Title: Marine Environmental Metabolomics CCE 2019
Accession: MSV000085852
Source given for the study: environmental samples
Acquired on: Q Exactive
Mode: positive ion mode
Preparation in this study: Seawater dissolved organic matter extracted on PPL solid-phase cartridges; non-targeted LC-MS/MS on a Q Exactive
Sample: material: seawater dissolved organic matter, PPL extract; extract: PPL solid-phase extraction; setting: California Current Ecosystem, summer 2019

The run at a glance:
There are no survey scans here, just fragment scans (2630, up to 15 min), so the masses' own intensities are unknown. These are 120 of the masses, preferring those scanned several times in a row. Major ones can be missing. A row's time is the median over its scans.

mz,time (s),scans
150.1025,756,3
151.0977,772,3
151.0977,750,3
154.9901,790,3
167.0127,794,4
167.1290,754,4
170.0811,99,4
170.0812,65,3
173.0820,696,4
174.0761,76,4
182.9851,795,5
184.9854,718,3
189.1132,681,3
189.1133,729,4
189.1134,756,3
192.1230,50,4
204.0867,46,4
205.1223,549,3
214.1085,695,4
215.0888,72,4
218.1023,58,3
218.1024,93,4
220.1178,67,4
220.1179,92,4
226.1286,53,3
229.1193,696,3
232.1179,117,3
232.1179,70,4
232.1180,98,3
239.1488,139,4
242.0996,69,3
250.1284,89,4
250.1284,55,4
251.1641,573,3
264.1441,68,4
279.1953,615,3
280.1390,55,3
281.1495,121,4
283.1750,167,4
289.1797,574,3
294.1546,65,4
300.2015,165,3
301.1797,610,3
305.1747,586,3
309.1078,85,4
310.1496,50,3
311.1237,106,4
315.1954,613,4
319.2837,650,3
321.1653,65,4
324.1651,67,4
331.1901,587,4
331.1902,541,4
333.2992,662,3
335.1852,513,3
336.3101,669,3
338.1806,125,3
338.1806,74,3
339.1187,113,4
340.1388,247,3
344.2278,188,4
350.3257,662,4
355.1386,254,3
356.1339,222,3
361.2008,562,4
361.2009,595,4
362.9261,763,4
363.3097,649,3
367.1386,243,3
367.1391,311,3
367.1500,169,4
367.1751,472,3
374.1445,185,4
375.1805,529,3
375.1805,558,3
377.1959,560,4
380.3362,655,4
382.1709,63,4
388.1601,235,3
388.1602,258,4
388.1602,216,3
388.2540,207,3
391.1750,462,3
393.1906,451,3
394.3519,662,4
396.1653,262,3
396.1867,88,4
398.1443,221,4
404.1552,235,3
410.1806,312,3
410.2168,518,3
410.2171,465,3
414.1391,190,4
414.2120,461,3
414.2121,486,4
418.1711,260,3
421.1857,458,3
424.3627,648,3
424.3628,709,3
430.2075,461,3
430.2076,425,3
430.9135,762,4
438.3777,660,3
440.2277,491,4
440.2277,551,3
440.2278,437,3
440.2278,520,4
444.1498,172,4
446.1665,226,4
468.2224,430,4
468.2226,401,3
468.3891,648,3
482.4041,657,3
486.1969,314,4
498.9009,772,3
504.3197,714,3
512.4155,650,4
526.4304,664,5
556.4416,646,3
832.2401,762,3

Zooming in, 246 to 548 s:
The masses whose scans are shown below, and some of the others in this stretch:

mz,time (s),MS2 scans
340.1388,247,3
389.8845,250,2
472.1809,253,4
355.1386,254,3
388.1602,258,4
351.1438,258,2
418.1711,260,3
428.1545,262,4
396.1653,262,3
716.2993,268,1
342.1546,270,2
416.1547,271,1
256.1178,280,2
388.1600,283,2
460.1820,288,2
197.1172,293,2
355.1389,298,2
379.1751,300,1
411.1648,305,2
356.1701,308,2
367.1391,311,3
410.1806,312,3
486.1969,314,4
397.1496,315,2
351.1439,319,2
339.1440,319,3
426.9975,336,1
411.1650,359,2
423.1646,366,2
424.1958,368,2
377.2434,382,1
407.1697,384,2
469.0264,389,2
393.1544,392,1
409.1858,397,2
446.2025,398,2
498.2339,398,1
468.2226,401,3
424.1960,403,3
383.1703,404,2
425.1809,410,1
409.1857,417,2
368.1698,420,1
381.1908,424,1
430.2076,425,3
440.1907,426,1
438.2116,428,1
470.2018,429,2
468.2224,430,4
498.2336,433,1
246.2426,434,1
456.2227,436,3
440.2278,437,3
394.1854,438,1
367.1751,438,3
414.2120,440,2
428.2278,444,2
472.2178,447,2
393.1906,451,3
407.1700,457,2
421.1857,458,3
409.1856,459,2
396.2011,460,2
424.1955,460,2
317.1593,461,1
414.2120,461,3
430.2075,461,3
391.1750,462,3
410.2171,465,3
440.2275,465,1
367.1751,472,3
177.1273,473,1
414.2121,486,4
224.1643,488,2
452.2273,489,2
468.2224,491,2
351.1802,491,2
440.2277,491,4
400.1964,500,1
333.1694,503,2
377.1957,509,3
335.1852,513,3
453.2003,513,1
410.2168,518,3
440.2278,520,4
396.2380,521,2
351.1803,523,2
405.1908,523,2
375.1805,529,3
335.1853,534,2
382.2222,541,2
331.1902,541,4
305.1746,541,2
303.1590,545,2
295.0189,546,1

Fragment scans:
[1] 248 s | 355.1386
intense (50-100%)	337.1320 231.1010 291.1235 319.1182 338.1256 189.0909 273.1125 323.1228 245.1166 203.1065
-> Ion C17H23O8+, likely [M+H]+ of C17H22O8; structure open. Confidence 0.91.
Peaks:
319.1182 C17H19O6+ (2 H2O lost)
291.1235 C16H19O5+ (CH2O2 + H2O lost)
273.1125 C16H17O4+
203.1065 C13H15O2+
189.0909 C12H13O2+

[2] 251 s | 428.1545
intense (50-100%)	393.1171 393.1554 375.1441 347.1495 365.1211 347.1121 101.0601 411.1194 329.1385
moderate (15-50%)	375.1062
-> Ion C19H26NO10+, likely [M+NH4]+ of C19H22O10; structure open. Confidence 0.96.
Peaks:
347.1121 C18H19O7+
101.0601 C5H9O2+

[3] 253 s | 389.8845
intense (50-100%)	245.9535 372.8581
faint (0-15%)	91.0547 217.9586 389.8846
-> Neutral losses: NH3 to 372.8581. Low-mass fragments fit 91.0547 C7H7+.

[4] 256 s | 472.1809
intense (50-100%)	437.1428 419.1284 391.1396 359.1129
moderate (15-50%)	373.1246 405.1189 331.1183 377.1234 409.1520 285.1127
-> The ion is C21H30NO11+. Confidence 1.00.
Peaks:
405.1189 C20H21O9+
391.1396 C20H23O8+
377.1234 C19H21O8+
359.1129 C19H19O7+
331.1183 C18H19O6+

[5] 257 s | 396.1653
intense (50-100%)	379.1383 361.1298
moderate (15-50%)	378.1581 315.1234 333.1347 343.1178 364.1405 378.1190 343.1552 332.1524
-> Neutral losses: CH4O to 364.1405, H2O + NH3 to 361.1298.

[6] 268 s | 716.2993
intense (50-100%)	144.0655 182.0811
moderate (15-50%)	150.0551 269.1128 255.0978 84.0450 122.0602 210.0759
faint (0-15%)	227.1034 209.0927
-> Best ion formula, uncertain: C30H46N5O15+. Confidence 0.54.
Peaks:
269.1128 C12H17N2O5+
255.0978 C11H15N2O5+
227.1034 C10H15N2O4+
210.0759 C10H12NO4+
209.0927 C10H13N2O3+
182.0811 C9H12NO3+
150.0551 C8H8NO2+
144.0655 C6H10NO3+
122.0602 C7H8NO+
84.0450 C4H6NO+

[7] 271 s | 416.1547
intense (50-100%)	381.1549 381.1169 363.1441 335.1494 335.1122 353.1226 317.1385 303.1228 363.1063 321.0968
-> Ion C18H26NO10+, likely [M+NH4]+ of C18H22O10; structure open. Confidence 0.97.
Peaks:
353.1226 C17H21O8+ (CH5NO2 lost)
335.1122 C17H19O7+
321.0968 C16H17O7+
303.1228 C17H19O5+

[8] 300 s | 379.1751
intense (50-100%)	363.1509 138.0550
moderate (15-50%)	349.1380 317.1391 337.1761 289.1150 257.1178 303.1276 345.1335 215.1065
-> Best ion formula, uncertain: C20H27O7+.

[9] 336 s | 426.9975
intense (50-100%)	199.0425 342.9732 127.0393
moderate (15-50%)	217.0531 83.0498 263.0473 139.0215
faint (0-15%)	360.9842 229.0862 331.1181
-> Low-mass fragments fit 127.0393 C6H7O3+, 83.0498 C5H7O+.

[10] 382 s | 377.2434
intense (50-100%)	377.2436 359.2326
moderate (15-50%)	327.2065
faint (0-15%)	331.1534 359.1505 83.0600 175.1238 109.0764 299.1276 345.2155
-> Ion C21H33N2O4+, likely [M+H]+ of C21H32N2O4; structure open. Confidence 0.87.
Peaks:
377.2436 precursor
359.2326 C21H31N2O3+ (H2O lost)
327.2065 C20H27N2O2+
175.1238 C11H15N2+
109.0764 C6H9N2+
83.0600 C4H7N2+

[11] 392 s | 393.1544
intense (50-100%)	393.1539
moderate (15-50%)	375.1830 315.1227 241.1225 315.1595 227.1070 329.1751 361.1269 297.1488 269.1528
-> Ion C20H25O8+, likely [M+H]+ of C20H24O8; structure open. Confidence 0.85.
Peaks:
393.1539 precursor
315.1595 C19H23O4+ (CH2O4 lost)
315.1227 C18H19O5+ (C2H6O3 lost)
297.1488 C19H21O3+ (CH4O5 lost)
241.1225 C16H17O2+
227.1070 C15H15O2+

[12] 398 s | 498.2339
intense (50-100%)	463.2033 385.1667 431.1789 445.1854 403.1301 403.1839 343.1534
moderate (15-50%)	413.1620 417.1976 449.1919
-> Best ion formula, uncertain: C24H36NO10+.

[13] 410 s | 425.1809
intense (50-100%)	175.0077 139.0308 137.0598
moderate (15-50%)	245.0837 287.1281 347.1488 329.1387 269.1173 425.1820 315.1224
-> Ion C21H29O9+, likely [M+H]+ of C21H28O9; structure open. Confidence 0.84.
Peaks:
425.1820 precursor
347.1488 C19H23O6+ (C2H6O3 lost)
329.1387 C19H21O5+
315.1224 C18H19O5+
287.1281 C17H19O4+
137.0598 C8H9O2+

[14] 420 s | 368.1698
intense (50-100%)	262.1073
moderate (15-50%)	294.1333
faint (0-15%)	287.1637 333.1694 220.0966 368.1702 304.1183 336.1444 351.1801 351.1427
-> Best ion formula, uncertain: C18H26NO7+. Confidence 0.62.
Peaks:
368.1702 precursor
336.1444 C17H22NO6+ (CH4O lost)
304.1183 C16H18NO5+
294.1333 C15H20NO5+ (C3H6O2 lost)
262.1073 C14H16NO4+
220.0966 C12H14NO3+

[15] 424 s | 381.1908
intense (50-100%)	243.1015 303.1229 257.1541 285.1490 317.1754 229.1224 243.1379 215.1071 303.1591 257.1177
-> Ion C20H29O7+, likely [M+H]+ of C20H28O7; structure open. Confidence 0.96.
Peaks:
317.1754 C19H25O4+ (CH2O2 + H2O lost)
303.1591 C18H23O4+ (C2H6O3 lost)
303.1229 C17H19O5+
285.1490 C18H21O3+
257.1541 C17H21O2+
243.1379 C16H19O2+
229.1224 C15H17O2+
215.1071 C14H15O2+

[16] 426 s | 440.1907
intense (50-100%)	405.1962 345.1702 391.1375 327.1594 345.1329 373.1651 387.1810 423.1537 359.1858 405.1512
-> Ion C21H30NO9+, likely [M+NH4]+ of C21H26O9; structure open. Confidence 0.98.
Peaks:
345.1702 C20H25O5+ (CH5NO4 lost)
345.1329 C19H21O6+
327.1594 C20H23O4+

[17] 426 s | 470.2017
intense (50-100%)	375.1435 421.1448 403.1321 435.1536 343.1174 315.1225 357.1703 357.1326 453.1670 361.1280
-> The ion is C22H32NO10+. A better scan would help confirm this. Confidence 0.98.
Peaks:
375.1435 C20H23O7+
361.1280 C19H21O7+
357.1703 C21H25O5+
357.1326 C20H21O6+
343.1174 C19H19O6+

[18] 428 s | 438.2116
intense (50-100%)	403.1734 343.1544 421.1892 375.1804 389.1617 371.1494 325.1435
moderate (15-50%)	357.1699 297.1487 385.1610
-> Ion C22H32NO8+, likely [M+NH4]+ of C22H28O8; structure open. Confidence 0.97.
Peaks:
375.1804 C21H27O6+ (CH5NO2 lost)
371.1494 C21H23O6+
357.1699 C21H25O5+
343.1544 C20H23O5+
325.1435 C20H21O4+
297.1487 C19H21O3+

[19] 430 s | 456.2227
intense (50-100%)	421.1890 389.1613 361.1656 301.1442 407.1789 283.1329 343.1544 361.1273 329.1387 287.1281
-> Ion C22H34NO9+, likely [M+NH4]+ of C22H30O9; structure open.

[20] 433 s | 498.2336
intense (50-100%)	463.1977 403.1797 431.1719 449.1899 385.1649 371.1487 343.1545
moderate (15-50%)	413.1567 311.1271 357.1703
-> Best ion formula, uncertain: C24H36NO10+. Confidence 0.69.
Peaks:
463.1977 C24H31O9+ (H2O + NH3 lost)
431.1719 C23H27O8+
385.1649 C22H25O6+
371.1487 C21H23O6+
357.1703 C21H25O5+

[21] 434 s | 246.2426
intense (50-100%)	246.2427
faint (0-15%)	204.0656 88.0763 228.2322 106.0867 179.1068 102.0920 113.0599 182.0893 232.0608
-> Best ion formula, uncertain: C14H32NO2+.

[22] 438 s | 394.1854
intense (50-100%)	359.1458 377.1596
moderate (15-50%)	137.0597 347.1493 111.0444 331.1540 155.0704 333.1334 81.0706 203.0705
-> Ion C20H28NO7+, likely [M+NH4]+ of C20H24O7; structure open. Confidence 0.95.
Peaks:
377.1596 C20H25O7+ (NH3 lost)
347.1493 C19H23O6+ (CH5NO lost)
333.1334 C18H21O6+ (C2H7NO lost)
331.1540 C19H23O5+ (CH5NO2 lost)
203.0705 C12H11O3+
155.0704 C8H11O3+
137.0597 C8H9O2+
111.0444 C6H7O2+
81.0706 C6H9+

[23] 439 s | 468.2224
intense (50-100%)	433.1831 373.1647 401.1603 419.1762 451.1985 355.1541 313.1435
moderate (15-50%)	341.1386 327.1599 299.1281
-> Ion C23H34NO9+, likely [M+NH4]+ of C23H30O9; structure open. Confidence 0.96.
Peaks:
451.1985 C23H31O9+ (NH3 lost)
401.1603 C22H25O7+
373.1647 C21H25O6+
355.1541 C21H23O5+
341.1386 C20H21O5+
327.1599 C20H23O4+

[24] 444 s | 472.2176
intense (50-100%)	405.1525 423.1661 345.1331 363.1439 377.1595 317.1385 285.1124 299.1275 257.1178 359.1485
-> Ion C22H34NO10+, likely [M+NH4]+ of C22H30O10; structure open. Confidence 0.94.
Peaks:
423.1661 C21H27O9+
377.1595 C20H25O7+
363.1439 C19H23O7+
359.1485 C20H23O6+
345.1331 C19H21O6+
257.1178 C16H17O3+

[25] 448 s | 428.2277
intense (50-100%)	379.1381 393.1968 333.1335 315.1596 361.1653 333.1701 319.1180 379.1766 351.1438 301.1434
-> Ion C21H34NO8+, likely [M+NH4]+ of C21H30O8; structure open. Confidence 0.99.
Peaks:
379.1766 C20H27O7+
361.1653 C20H25O6+
351.1438 C18H23O7+
333.1701 C19H25O5+
333.1335 C18H21O6+
315.1596 C19H23O4+
301.1434 C18H21O4+

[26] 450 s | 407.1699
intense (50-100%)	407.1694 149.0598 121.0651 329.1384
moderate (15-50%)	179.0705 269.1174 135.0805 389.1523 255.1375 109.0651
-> Ion C21H27O8+, likely [M+H]+ of C21H26O8; structure open. Confidence 0.84.
Peaks:
407.1694 precursor
329.1384 C19H21O5+ (C2H6O3 lost)
269.1174 C17H17O3+
255.1375 C17H19O2+
179.0705 C10H11O3+
149.0598 C9H9O2+
135.0805 C9H11O+
121.0651 C8H9O+
109.0651 C7H9O+

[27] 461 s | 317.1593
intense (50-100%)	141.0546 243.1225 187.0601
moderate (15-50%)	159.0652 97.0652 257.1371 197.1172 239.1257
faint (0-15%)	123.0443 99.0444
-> Ion C15H25O7+, likely [M+H]+ of C15H24O7; structure open. Confidence 0.90.
Peaks:
243.1225 C12H19O5+ (C3H6O2 lost)
197.1172 C11H17O3+
187.0601 C8H11O5+
159.0652 C7H11O4+
141.0546 C7H9O3+
123.0443 C7H7O2+
99.0444 C5H7O2+
97.0652 C6H9O+

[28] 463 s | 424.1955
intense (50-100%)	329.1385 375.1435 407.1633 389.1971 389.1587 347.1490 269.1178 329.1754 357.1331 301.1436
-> This mass peaks at the same time as that of scan 26, and together they fit one molecule, C21H26O8, as [M+H]+ there and [M+NH4]+ here. So this ion is probably C21H30NO8+.
Peaks:
389.1587 C21H25O7+ (H2O + NH3 lost)
375.1435 C20H23O7+
357.1331 C20H21O6+
347.1490 C19H23O6+ (C2H7NO2 lost)
329.1754 C20H25O4+ (CH5NO4 lost)
329.1385 C19H21O5+
301.1436 C18H21O4+

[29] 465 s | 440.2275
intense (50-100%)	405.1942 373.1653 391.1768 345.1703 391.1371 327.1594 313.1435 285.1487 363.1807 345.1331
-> Ion C22H34NO8+, likely [M+NH4]+ of C22H30O8; structure open. Confidence 0.97.
Peaks:
391.1768 C21H27O7+
373.1653 C21H25O6+
363.1807 C20H27O6+ (C2H7NO2 lost)
345.1703 C20H25O5+
345.1331 C19H21O6+
327.1594 C20H23O4+
313.1435 C19H21O4+

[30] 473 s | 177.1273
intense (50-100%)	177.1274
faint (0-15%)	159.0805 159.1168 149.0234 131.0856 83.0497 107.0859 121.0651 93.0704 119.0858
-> The ion is C12H17O+. Confidence 1.00.
Peaks:
177.1274 precursor
159.1168 C12H15+ (H2O lost)
131.0856 C10H11+ (C2H6O lost)
121.0651 C8H9O+ (C4H8 lost)
119.0858 C9H11+ (C3H6O lost)
107.0859 C8H11+ (C4H6O lost)
93.0704 C7H9+ (C5H8O lost)
83.0497 C5H7O+ (C7H10 lost)

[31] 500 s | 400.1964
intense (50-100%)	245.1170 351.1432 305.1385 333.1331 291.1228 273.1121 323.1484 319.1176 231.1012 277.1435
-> Ion C19H30NO8+, likely [M+NH4]+ of C19H26O8; structure open. Confidence 0.96.
Peaks:
351.1432 C18H23O7+
333.1331 C18H21O6+
323.1484 C17H23O6+ (C2H7NO2 lost)
319.1176 C17H19O6+
305.1385 C17H21O5+
291.1228 C16H19O5+
277.1435 C16H21O4+
273.1121 C16H17O4+

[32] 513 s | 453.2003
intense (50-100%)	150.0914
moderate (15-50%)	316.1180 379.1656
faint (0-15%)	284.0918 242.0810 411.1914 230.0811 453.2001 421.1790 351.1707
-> Best ion formula, uncertain: C25H29N2O6+. Confidence 0.88.
Peaks:
453.2001 precursor
411.1914 C23H27N2O5+ (C2H2O lost)
379.1656 C22H23N2O4+ (C3H6O2 lost)
351.1707 C21H23N2O3+
316.1180 C17H18NO5+
284.0918 C16H14NO4+
242.0810 C14H12NO3+
230.0811 C13H12NO3+
150.0914 C9H12NO+

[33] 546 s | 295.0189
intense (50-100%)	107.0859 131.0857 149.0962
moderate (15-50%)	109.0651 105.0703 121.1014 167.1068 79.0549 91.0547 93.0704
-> Low-mass fragments fit 93.0704 C7H9+, 91.0547 C7H7+, 79.0549 C6H7+. Possible markers: 91.0547 (benzyl or tropylium).

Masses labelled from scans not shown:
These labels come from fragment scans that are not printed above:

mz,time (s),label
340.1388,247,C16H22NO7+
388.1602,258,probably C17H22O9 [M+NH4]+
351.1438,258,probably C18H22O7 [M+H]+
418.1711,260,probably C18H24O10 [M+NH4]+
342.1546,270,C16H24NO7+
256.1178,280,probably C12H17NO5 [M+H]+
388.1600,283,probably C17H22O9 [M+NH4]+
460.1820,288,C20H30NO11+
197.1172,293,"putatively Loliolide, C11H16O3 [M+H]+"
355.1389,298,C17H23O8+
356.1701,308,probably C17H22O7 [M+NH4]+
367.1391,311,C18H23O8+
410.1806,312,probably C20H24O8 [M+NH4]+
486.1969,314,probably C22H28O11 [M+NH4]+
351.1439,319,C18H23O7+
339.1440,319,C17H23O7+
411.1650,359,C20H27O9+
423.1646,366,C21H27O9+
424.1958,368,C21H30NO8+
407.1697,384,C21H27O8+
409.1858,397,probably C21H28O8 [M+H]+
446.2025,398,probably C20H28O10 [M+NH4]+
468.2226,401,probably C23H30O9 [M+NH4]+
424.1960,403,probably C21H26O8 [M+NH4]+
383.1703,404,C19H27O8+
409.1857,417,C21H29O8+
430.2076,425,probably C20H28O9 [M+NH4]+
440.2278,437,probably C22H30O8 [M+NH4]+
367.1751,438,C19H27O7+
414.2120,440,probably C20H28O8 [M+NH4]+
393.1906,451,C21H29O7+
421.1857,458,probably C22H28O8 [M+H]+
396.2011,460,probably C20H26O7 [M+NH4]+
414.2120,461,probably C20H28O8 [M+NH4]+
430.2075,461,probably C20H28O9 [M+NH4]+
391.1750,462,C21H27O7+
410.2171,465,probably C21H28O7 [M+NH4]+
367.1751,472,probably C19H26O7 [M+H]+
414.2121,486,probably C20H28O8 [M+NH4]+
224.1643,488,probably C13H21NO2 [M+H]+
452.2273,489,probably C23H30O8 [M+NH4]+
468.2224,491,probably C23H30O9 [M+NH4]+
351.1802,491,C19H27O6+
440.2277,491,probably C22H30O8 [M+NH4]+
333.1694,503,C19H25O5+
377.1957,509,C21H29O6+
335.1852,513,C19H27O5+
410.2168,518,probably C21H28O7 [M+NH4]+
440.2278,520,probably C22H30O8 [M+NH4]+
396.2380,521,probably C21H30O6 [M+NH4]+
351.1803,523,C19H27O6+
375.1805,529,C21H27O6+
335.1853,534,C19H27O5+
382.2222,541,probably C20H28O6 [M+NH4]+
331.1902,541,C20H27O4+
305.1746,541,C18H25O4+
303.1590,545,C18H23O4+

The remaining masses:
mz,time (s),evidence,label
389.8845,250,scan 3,unlabelled
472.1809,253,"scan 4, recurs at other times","C21H30NO11+ (perhaps background, or a peak's tail)"
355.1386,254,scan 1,probably C17H22O8 [M+H]+
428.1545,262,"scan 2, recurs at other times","probably C19H22O10 [M+NH4]+ (perhaps background, or a peak's tail)"
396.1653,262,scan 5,unlabelled
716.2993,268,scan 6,tentatively C30H46N5O15+
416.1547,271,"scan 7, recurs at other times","probably C18H22O10 [M+NH4]+ (perhaps background, or a peak's tail)"
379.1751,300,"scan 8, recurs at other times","tentatively C20H27O7+ (perhaps background, or a peak's tail)"
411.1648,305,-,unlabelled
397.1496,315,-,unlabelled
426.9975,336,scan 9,unlabelled
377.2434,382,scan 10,probably C21H32N2O4 [M+H]+
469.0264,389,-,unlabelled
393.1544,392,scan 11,probably C20H24O8 [M+H]+
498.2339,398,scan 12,tentatively C24H36NO10+
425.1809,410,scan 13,probably C21H28O9 [M+H]+
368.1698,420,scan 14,tentatively C18H26NO7+
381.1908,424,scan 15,probably C20H28O7 [M+H]+
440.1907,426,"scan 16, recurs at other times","probably C21H26O9 [M+NH4]+ (perhaps background, or a peak's tail)"
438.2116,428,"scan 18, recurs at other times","probably C22H28O8 [M+NH4]+ (perhaps background, or a peak's tail)"
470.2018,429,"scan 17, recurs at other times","probably C22H32NO10+ (perhaps background, or a peak's tail)"
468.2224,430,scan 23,probably C23H30O9 [M+NH4]+
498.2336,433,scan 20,tentatively C24H36NO10+
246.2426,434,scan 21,tentatively C14H32NO2+
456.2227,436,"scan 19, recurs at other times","probably C22H30O9 [M+NH4]+ (perhaps background, or a peak's tail)"
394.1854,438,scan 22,probably C20H24O7 [M+NH4]+
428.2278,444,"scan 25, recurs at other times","probably C21H30O8 [M+NH4]+ (perhaps background, or a peak's tail)"
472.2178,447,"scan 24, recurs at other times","probably C22H30O10 [M+NH4]+ (perhaps background, or a peak's tail)"
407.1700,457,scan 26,probably C21H26O8 [M+H]+
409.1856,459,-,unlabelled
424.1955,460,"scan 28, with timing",probably [M+NH4]+ of the molecule that gives 407.1700 (C21H26O8)
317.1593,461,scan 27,probably C15H24O7 [M+H]+
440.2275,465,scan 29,probably C22H30O8 [M+NH4]+
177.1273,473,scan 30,C12H17O+
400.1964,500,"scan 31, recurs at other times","probably C19H26O8 [M+NH4]+ (perhaps background, or a peak's tail)"
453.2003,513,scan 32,tentatively C25H29N2O6+
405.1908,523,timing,probably [M+H-H2O]+ of the molecule that gives 440.2278 (C22H30O8)
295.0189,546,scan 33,unlabelled

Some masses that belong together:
- At 457 s, 2 masses probably come from one molecule, C21H26O8: 407.1700 [M+H]+ and 424.1955 [M+NH4]+.
- At 520 s, 2 masses probably come from one molecule, C22H30O8: 440.2278 [M+NH4]+ and 405.1908 [M+H-H2O]+.